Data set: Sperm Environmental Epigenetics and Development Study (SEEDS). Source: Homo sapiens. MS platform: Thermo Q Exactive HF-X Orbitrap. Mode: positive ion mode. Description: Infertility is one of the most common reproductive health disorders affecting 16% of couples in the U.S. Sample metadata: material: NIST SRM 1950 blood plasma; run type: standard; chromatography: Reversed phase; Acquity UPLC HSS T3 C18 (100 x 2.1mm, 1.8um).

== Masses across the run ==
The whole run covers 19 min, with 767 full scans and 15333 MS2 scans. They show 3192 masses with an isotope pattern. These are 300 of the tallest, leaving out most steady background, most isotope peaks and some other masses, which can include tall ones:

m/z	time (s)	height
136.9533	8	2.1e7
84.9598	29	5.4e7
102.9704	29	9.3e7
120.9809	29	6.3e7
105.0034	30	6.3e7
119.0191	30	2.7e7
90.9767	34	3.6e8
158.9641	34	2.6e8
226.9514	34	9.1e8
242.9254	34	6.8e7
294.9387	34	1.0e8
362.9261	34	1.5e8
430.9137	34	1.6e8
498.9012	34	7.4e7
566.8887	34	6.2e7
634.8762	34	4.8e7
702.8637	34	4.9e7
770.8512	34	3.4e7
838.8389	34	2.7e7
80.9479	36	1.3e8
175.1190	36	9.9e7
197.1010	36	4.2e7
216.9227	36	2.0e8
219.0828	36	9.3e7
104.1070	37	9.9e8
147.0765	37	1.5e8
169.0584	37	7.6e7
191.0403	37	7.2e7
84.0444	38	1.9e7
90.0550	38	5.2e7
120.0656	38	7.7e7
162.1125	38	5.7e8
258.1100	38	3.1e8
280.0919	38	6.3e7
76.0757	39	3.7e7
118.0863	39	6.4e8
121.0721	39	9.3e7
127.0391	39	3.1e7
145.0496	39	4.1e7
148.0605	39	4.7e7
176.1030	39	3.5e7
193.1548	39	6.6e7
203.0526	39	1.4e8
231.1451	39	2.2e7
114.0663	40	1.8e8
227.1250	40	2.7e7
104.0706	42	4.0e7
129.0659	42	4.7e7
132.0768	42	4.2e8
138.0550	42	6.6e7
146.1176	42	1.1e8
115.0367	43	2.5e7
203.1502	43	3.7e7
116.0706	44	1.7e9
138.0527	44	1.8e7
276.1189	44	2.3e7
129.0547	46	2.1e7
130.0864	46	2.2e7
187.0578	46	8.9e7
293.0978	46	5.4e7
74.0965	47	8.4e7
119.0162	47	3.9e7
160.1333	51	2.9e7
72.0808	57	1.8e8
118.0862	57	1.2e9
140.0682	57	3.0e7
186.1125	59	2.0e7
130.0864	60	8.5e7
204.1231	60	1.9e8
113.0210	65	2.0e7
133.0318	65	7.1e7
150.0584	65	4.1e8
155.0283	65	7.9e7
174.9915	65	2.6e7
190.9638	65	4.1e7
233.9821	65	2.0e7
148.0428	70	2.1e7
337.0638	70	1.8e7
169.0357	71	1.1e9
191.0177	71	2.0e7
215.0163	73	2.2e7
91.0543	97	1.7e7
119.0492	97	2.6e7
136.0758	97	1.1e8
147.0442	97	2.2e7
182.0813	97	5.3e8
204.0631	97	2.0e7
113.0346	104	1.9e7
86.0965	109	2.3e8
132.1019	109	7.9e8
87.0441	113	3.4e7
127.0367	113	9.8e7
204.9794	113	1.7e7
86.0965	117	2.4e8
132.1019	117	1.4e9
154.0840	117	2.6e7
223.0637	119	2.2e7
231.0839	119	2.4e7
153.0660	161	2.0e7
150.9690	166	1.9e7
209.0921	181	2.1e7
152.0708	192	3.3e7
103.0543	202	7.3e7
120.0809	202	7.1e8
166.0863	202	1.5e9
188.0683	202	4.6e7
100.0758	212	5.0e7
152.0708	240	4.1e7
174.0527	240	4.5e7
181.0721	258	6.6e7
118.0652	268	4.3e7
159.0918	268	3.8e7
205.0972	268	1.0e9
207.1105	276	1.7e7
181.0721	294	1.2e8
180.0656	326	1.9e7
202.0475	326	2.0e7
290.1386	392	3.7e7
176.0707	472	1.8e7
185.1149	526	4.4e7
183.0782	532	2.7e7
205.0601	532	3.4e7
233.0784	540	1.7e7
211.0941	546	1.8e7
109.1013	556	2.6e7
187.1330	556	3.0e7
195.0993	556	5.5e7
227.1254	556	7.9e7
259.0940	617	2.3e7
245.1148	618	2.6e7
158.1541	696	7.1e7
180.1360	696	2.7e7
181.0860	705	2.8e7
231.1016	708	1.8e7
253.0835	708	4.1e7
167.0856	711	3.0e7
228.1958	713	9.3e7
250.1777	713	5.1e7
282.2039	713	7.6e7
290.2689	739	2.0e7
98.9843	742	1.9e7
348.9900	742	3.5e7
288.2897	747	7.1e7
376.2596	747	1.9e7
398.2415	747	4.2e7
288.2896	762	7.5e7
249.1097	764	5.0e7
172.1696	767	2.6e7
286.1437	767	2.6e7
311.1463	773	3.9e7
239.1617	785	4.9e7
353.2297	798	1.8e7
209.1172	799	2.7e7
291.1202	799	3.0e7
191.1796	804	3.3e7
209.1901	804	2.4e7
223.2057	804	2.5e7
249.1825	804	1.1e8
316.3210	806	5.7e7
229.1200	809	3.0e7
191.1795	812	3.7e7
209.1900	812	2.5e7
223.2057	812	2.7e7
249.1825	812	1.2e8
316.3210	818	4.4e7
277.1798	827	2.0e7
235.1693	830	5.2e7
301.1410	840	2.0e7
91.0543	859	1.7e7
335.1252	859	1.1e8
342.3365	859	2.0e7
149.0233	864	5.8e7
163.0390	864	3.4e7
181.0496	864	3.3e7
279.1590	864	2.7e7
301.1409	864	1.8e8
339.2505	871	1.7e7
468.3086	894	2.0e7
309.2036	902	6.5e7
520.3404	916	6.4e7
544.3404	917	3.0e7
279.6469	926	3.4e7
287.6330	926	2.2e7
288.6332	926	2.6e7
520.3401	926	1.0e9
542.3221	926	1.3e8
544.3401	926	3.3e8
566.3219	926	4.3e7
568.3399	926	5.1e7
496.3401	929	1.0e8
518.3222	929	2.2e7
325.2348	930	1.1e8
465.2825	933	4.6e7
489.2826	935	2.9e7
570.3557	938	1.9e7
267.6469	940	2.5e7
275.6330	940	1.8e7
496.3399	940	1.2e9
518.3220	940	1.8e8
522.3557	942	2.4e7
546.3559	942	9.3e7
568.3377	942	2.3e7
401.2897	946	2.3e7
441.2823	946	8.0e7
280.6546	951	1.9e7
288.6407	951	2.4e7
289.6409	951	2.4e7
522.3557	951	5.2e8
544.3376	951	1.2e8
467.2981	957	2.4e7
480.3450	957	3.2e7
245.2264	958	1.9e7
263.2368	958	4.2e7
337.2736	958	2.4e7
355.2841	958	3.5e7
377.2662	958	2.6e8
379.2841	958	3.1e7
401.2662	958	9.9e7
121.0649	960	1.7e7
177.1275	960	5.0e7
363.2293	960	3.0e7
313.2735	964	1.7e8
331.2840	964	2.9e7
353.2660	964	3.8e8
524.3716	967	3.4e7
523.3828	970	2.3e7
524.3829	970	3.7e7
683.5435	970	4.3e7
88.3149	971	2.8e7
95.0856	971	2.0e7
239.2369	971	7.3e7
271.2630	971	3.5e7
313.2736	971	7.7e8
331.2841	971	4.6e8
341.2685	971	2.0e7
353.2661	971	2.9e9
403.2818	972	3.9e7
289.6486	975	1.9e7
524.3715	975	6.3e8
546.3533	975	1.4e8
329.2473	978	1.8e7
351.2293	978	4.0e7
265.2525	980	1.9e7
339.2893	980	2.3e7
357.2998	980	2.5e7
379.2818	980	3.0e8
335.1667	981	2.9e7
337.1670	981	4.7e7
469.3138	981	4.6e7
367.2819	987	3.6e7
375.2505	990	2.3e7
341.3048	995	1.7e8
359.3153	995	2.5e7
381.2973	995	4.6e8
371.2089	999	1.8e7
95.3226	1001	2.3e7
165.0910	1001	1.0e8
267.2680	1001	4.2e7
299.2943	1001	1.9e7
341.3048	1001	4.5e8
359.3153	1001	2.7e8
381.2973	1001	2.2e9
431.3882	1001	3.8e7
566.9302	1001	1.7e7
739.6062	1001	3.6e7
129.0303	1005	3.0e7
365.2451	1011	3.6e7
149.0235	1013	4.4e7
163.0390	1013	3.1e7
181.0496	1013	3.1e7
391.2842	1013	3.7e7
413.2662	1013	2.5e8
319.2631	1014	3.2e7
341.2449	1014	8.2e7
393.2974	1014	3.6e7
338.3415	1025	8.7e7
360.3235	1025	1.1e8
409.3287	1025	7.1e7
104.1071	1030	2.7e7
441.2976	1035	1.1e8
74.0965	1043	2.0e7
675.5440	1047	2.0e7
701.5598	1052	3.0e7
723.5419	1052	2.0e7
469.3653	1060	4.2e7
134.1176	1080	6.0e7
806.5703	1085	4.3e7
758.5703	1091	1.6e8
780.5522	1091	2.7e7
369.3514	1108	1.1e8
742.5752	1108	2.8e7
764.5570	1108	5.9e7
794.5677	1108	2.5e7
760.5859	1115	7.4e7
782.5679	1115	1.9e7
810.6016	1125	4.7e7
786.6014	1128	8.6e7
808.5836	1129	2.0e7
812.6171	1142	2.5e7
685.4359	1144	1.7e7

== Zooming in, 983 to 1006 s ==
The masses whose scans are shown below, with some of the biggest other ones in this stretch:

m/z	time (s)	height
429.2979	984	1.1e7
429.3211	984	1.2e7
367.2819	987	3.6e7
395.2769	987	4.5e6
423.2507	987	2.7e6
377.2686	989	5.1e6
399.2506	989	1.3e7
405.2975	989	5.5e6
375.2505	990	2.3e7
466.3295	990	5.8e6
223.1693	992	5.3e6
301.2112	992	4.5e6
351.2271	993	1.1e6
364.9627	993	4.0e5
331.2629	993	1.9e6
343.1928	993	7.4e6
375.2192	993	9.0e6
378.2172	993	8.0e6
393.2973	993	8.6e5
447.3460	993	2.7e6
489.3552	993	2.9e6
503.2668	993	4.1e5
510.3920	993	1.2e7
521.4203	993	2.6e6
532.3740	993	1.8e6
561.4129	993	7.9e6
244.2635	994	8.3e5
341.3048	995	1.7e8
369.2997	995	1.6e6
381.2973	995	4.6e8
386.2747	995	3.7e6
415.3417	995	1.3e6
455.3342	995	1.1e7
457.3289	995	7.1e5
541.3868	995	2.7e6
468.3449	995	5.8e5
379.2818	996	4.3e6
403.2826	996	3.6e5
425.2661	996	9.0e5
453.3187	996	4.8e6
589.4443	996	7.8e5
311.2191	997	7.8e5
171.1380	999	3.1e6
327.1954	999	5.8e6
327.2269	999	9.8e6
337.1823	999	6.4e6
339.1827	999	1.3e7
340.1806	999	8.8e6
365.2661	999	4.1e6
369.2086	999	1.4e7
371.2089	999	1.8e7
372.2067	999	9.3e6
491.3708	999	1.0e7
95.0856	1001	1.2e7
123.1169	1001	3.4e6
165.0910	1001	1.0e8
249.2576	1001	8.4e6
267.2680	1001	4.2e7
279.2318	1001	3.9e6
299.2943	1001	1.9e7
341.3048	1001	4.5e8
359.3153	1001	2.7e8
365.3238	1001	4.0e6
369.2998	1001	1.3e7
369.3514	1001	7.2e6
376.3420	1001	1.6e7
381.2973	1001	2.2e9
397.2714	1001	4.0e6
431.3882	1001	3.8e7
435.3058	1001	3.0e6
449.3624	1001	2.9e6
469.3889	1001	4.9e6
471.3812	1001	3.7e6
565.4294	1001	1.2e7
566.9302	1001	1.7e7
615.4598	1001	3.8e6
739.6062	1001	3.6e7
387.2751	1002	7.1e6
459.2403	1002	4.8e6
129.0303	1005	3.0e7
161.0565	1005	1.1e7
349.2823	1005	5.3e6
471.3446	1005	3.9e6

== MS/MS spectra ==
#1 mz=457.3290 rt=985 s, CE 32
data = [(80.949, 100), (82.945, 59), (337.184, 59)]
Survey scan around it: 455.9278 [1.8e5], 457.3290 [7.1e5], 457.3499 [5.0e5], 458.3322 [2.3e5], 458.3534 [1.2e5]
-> Ion formula C27H46NaO4+; adduct and structure open. This ion alone may not settle the call.

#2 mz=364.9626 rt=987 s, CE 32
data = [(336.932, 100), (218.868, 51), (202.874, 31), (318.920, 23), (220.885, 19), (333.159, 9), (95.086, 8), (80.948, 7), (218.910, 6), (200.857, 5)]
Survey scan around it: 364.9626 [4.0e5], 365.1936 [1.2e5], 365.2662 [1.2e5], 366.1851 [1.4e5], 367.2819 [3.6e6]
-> Reads as inorganic or metal-containing ion. The spectrum may be mixed.

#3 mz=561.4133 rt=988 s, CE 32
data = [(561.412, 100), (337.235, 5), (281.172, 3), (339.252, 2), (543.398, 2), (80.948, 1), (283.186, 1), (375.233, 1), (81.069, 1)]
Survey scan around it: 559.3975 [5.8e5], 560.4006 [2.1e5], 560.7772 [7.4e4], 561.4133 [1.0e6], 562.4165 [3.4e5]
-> Ion formula probably C32H58NaO6+. This scan alone may not settle the call.
Peak assignments:
  561.412: C32H58NaO6+ (precursor)
  339.252: C18H36NaO4+
  337.235: C18H34NaO4+
  281.172: C14H26NaO4+
  81.069: C6H9+

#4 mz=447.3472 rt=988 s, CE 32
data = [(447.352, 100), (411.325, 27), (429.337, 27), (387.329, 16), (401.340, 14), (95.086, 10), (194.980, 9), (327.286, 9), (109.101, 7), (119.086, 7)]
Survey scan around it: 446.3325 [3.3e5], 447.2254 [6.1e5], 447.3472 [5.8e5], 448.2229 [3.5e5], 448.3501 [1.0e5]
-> Precursor loses H2O to 429.337, 2 H2O to 411.325. Low-mass fragments fit 119.086 C9H11+, 109.101 C8H13+, 95.086 C7H11+. The spectrum may be mixed.

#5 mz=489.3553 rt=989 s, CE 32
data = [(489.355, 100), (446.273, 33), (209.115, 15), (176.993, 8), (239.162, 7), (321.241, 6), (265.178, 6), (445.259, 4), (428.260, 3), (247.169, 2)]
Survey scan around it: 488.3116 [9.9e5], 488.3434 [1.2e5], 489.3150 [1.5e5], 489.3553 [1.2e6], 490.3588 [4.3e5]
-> Ion formula probably C28H50NaO5+. This scan alone may not settle the call.

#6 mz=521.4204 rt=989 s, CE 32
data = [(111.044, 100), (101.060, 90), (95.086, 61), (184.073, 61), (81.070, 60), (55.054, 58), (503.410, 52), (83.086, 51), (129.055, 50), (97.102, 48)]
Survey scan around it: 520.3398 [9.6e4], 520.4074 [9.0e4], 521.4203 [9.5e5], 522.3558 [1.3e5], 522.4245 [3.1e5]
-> Precursor loses H2O to 503.410. Low-mass fragments fit 129.055 C6H9O3+, 111.044 C6H7O2+, 101.060 C5H9O2+, 97.102 C7H13+, 95.086 C7H11+, 83.086 C6H11+, 81.070 C6H9+, 55.054 C4H7+.

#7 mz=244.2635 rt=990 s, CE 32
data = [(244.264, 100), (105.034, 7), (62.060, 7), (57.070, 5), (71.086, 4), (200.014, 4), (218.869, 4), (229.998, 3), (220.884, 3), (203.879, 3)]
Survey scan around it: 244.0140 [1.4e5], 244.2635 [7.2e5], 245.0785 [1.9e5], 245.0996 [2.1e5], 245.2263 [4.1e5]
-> Ion formula probably C15H34NO+.

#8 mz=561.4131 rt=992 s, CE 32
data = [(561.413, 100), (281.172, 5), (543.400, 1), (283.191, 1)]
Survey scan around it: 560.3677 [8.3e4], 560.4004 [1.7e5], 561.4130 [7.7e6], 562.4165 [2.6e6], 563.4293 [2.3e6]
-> Ion formula probably C32H58NaO6+. This scan alone may not settle the call.
Peak assignments:
  561.413: C32H58NaO6+ (precursor)
  283.191: C16H27O4+
  281.172: C14H26NaO4+

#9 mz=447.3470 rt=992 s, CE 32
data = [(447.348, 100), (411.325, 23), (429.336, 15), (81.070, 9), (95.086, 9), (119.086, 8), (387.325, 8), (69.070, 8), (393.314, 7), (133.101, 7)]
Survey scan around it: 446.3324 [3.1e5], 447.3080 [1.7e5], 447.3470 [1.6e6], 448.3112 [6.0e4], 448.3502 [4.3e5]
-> Ion formula C28H47O4+; adduct and structure open.
Peak assignments:
  447.348: C28H47O4+ (precursor)
  429.336: C28H45O3+ loss of H2O
  411.325: C28H43O2+ loss of 2 H2O
  387.325: C26H43O2+ loss of C2H4O2
  133.101: C10H13+
  119.086: C9H11+
  95.086: C7H11+
  81.070: C6H9+
  69.070: C5H9+

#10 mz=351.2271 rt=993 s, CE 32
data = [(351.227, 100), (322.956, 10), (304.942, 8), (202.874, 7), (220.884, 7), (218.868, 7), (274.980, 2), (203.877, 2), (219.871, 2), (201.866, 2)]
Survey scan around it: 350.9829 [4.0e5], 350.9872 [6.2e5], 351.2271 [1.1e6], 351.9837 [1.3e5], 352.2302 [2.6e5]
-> No confident match or formula. The spectrum may be mixed.

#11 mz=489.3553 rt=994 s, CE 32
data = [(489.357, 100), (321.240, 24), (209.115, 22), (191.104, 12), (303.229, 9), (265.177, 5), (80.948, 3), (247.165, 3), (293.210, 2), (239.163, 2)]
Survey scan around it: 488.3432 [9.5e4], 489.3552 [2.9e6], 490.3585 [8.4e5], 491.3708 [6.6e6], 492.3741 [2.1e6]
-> Ion formula probably C28H50NaO5+.
Peak assignments:
  489.357: C28H50NaO5+ (precursor)
  321.240: C18H34NaO3+
  303.229: C18H32NaO2+
  293.210: C18H29O3+
  265.177: C14H26NaO3+
  209.115: C10H18NaO3+
  191.104: C10H16NaO2+

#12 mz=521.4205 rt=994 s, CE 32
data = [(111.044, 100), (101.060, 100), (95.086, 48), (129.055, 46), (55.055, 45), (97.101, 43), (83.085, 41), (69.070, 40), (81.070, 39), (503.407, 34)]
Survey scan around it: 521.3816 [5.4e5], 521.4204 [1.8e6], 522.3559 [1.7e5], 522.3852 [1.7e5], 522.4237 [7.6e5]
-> Ion formula probably C32H57O5+. This scan alone may not settle the call.
Peak assignments:
  129.055: C6H9O3+
  111.044: C6H7O2+
  101.060: C5H9O2+
  97.101: C7H13+
  95.086: C7H11+
  83.085: C6H11+
  81.070: C6H9+
  69.070: C5H9+
  55.055: C4H7+

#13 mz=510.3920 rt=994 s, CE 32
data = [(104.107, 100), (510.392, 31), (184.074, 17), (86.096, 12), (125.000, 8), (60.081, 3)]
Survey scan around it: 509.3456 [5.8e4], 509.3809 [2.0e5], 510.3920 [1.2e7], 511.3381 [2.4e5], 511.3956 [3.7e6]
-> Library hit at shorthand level: LPC O-18:0 | C26H56NO6P | [M+H]+.
Peak assignments:
  510.392: C26H57NO6P+ (precursor)
  184.074: C5H15NO4P+
  125.000: C2H6O4P+
  104.107: C5H14NO+
  86.096: C5H12N+
  60.081: C3H10N+

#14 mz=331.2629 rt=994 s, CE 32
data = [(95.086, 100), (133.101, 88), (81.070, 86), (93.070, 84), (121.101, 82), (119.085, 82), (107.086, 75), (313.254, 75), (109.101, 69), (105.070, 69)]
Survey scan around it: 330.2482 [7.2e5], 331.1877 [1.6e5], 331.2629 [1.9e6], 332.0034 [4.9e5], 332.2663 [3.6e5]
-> Candidate ion formulas, none certain: C22H35O2+, score 0.91. The first would be C22H34O2 as [M+H]+. Assuming C22H35O2+: fragment formulas: 133.101 C10H13+, 121.101 C9H13+, 119.085 C9H11+, 109.101 C8H13+, 107.086 C8H11+, 105.070 C8H9+, 95.086 C7H11+, 93.070 C7H9+, 81.070 C6H9+.

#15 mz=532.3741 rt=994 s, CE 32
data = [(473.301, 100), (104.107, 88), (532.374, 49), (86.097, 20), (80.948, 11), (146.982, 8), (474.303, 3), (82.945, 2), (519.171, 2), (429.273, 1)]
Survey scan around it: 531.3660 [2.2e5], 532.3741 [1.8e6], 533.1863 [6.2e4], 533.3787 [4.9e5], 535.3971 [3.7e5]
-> Comes out with scan 13, and together they fit one molecule, C26H56NO6P, as [M+H]+ there and [M+Na]+ here. Lipid LPC O-18:0 (C26H56NO6P, [M+Na]+), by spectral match. The spectrum gives chain length, not branching or attachment site.
Peak assignments:
  532.374: C26H56NNaO6P+ (precursor)
  473.301: C23H47NaO6P+ loss of C3H9N
  429.273: C21H43NaO5P+
  146.982: C2H5NaO4P+
  104.107: C5H14NO+
  86.097: C5H12N+

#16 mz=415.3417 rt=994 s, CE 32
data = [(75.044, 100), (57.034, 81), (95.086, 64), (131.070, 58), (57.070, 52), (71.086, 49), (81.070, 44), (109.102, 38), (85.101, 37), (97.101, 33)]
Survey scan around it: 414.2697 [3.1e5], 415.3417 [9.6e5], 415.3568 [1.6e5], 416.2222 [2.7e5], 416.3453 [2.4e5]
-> Ion formula probably C24H47O5+.
Peak assignments:
  131.070: C6H11O3+
  109.102: C8H13+
  97.101: C7H13+
  95.086: C7H11+
  85.101: C6H13+
  81.070: C6H9+
  75.044: C3H7O2+
  71.086: C5H11+
  57.070: C4H9+
  57.034: C3H5O+

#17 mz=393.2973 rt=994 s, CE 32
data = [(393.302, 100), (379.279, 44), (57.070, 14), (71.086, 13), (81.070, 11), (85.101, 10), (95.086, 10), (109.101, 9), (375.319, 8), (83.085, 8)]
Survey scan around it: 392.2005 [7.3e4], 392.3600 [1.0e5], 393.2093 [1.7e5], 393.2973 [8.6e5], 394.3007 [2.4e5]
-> Ion formula probably C24H41O4+.
Peak assignments:
  393.302: C24H41O4+ (precursor)
  109.101: C8H13+
  95.086: C7H11+
  85.101: C6H13+
  83.085: C6H11+
  81.070: C6H9+
  71.086: C5H11+
  57.070: C4H9+

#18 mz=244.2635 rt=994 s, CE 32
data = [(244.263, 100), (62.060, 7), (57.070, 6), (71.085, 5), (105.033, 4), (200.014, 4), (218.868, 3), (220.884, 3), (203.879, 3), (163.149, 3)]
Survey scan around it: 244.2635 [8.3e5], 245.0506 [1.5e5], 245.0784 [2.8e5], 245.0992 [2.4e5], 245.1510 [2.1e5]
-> Ion C15H34NO+, likely [M+H]+ of C15H33NO; structure open.

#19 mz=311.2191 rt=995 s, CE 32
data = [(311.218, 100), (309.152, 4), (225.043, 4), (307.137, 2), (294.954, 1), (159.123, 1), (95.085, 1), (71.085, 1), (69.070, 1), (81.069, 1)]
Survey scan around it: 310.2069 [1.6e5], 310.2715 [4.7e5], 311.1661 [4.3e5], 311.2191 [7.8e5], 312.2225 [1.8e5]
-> Ion formula probably C16H32NaO4+. This scan alone may not settle the call. The spectrum may be mixed.

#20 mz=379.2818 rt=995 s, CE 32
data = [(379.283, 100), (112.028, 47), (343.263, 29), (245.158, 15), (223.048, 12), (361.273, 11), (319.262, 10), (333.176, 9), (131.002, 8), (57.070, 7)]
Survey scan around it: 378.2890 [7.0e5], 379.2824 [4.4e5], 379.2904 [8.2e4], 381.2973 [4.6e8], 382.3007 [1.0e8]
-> Ion formula probably C21H40NaO4+. This ion alone may not settle the call. The spectrum may be mixed.

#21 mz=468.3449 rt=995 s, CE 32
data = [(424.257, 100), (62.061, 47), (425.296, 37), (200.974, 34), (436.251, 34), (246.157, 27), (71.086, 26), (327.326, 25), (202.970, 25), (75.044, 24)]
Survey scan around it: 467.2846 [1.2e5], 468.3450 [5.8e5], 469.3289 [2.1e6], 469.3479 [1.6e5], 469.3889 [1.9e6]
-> Ion formula probably C23H51NO6P+.

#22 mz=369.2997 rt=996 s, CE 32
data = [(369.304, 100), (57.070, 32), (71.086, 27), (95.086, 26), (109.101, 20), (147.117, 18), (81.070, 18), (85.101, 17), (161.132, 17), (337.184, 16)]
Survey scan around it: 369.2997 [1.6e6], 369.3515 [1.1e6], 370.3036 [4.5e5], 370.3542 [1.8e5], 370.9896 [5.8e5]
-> Candidate ion formulas, none certain: C22H41O4+, score 0.82. The first would be C22H40O4 as [M+H]+. Assuming C22H41O4+: fragment formulas: 161.132 C12H17+, 147.117 C11H15+, 109.101 C8H13+, 95.086 C7H11+, 85.101 C6H13+, 81.070 C6H9+, 71.086 C5H11+, 57.070 C4H9+.

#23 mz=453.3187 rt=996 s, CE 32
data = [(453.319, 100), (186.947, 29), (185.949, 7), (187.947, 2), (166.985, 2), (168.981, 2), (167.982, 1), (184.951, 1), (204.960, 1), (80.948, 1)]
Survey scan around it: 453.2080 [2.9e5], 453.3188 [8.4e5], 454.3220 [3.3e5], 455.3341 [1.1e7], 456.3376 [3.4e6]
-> Ion formula C24H46NaO6+; adduct and structure open. This ion alone may not settle the call.

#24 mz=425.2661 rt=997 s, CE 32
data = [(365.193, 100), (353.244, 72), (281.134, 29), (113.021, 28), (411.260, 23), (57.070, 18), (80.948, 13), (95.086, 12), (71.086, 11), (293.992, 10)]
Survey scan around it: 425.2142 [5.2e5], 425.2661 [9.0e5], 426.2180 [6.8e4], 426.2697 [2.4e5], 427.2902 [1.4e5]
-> Ion formula C25H38NaO4+; adduct and structure open. This ion alone may not settle the call.

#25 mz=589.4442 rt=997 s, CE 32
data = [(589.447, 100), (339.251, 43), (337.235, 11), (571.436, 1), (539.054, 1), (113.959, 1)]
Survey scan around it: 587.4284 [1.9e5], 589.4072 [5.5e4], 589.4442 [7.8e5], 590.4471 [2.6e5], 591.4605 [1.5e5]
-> Ion formula probably C34H62NaO6+.
Peak assignments:
  589.447: C34H62NaO6+ (precursor)
  339.251: C18H36NaO4+
  337.235: C18H34NaO4+

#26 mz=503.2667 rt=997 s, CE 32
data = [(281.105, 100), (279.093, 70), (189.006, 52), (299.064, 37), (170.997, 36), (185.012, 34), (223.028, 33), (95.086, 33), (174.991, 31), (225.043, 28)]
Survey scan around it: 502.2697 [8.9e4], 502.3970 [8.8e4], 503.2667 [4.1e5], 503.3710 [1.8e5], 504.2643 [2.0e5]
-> Low-mass fragments fit 95.086 C7H11+.

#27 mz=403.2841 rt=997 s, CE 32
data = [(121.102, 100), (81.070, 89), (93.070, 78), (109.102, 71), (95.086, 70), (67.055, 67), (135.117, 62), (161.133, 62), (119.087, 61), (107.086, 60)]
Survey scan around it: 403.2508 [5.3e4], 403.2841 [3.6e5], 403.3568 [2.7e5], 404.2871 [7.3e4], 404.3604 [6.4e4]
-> Probably MG 20:3, C23H40O4, as [M+Na]+. The spectrum may be mixed.
Peak assignments:
  161.133: C12H17+
  135.117: C10H15+
  121.102: C9H13+
  119.087: C9H11+
  109.102: C8H13+
  107.086: C8H11+
  95.086: C7H11+
  93.070: C7H9+
  81.070: C6H9+
  67.055: C5H7+

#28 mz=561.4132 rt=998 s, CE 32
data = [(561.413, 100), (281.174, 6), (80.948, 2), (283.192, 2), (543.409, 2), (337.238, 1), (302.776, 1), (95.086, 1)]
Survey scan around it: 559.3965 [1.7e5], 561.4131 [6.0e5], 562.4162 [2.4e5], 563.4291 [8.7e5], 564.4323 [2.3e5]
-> Ion formula probably C32H58NaO6+. This scan alone may not settle the call.
Peak assignments:
  561.413: C32H58NaO6+ (precursor)
  337.238: C20H33O4+
  281.174: C16H25O4+
  95.086: C7H11+

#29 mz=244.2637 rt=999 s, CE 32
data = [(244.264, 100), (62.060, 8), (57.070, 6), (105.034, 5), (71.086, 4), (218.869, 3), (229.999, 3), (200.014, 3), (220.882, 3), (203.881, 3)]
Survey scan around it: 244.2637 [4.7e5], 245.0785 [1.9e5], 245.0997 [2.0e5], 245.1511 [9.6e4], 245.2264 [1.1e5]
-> Ion C15H34NO+, likely [M+H]+ of C15H33NO; structure open.

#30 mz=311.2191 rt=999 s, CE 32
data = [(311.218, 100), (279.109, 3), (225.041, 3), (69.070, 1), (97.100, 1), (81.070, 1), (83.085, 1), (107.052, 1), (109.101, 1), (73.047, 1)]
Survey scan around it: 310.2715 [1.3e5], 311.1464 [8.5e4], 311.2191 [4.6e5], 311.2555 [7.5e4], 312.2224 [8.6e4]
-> Ion formula probably C16H32NaO4+. This scan alone may not settle the call.

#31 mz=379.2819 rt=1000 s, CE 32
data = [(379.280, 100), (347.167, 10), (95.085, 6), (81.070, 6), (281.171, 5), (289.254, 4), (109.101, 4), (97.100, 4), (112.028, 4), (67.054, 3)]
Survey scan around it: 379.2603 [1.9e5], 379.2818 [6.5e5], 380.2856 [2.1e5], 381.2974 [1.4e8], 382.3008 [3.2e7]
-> Ion formula probably C21H40NaO4+. This ion alone may not settle the call.
Peak assignments:
  379.280: C21H40NaO4+ (precursor)
  109.101: C8H13+
  97.100: C7H13+
  95.085: C7H11+
  81.070: C6H9+
  67.054: C5H7+

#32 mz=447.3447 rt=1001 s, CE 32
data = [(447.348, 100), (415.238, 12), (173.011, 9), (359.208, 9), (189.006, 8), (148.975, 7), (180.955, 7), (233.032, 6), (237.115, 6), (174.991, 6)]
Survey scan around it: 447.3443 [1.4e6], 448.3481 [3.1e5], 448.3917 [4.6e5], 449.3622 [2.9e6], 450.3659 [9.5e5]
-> Unassigned.

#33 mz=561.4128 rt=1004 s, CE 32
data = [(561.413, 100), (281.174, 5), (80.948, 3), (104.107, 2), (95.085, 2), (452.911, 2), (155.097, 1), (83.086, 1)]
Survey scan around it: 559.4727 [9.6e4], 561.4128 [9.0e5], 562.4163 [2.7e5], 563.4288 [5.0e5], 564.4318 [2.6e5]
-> Ion formula probably C32H58NaO6+. This scan alone may not settle the call.
Peak assignments:
  561.413: C32H58NaO6+ (precursor)
  281.174: C16H25O4+
  95.085: C7H11+
  83.086: C6H11+

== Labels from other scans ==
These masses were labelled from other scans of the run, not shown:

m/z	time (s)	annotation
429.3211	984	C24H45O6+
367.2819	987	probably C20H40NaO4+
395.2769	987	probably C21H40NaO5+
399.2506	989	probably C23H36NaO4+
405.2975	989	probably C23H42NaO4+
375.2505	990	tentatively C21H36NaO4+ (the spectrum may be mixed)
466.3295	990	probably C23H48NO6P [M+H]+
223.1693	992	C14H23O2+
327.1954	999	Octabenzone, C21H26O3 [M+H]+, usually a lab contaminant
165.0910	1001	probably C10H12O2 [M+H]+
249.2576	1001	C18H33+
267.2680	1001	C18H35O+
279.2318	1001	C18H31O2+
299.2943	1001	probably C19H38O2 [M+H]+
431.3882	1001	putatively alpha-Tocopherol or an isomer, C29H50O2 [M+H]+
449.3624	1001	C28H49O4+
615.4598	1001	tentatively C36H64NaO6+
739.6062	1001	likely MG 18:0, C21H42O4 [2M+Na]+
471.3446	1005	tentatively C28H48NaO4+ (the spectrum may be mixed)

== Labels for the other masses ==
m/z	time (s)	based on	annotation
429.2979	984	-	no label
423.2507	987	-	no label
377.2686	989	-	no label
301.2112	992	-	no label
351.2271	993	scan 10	no label
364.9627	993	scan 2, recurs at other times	probably an inorganic or metal-containing ion (perhaps background, or a peak's tail)
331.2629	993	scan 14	no label
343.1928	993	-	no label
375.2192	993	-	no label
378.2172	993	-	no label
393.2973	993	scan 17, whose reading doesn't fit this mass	no label
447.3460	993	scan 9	C28H47O4+
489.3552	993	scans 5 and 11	tentatively C28H50NaO5+
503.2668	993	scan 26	no label
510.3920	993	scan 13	putatively LPC O-18:0, C26H56NO6P [M+H]+
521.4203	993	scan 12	tentatively C32H57O5+
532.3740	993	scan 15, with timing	probably [M+Na]+ of the molecule that gives 510.3920 (putatively LPC O-18:0)
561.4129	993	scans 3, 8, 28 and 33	tentatively C32H58NaO6+
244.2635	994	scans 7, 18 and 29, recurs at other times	probably C15H33NO [M+H]+ (perhaps background, or a peak's tail)
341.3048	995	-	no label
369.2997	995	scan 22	no label
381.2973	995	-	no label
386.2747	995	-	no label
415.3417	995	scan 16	tentatively C24H47O5+
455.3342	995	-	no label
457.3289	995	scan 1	probably C27H46NaO4+
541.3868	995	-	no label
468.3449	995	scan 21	tentatively C23H51NO6P+
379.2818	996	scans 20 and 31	tentatively C21H40NaO4+ (the spectrum may be mixed)
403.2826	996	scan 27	likely MG 20:3, C23H40O4 [M+Na]+ (the spectrum may be mixed)
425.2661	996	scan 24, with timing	probably C25H38NaO4+, though it may just be [M+2Na-H]+ of the molecule that gives 403.2826 (likely MG 20:3)
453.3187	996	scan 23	probably C24H46NaO6+
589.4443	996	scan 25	tentatively C34H62NaO6+
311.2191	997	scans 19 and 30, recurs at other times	tentatively C16H32NaO4+ (the spectrum may be mixed) (perhaps background, or a peak's tail)
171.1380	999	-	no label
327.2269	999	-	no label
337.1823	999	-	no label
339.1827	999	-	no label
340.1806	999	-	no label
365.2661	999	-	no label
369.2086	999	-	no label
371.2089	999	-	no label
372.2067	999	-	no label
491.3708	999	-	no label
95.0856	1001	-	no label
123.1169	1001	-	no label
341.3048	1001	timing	probably [M+H-H2O]+ of the molecule that gives 739.6062 (likely MG 18:0)
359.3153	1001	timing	probably [M+H]+ of the molecule that gives 739.6062 (likely MG 18:0)
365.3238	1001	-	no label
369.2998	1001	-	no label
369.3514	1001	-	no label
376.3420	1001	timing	probably [M+NH4]+ of the molecule that gives 739.6062 (likely MG 18:0)
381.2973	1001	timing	probably [M+Na]+ of the molecule that gives 739.6062 (likely MG 18:0)
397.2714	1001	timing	probably [M+K]+ of the molecule that gives 739.6062 (likely MG 18:0)
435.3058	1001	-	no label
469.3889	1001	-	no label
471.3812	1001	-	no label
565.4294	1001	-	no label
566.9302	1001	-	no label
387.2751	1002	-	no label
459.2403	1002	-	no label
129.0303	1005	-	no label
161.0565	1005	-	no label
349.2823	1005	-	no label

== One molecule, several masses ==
- At 993 s, 2 masses probably come from one molecule, putatively LPC O-18:0 (C26H56NO6P): 510.3920 [M+H]+ and 532.3740 [M+Na]+.
- At 1001 s, 6 masses probably come from one molecule, likely MG 18:0 (C21H42O4): 739.6062 [2M+Na]+, 359.3153 [M+H]+, 381.2973 [M+Na]+, 376.3420 [M+NH4]+, 397.2714 [M+K]+ and 341.3048 [M+H-H2O]+.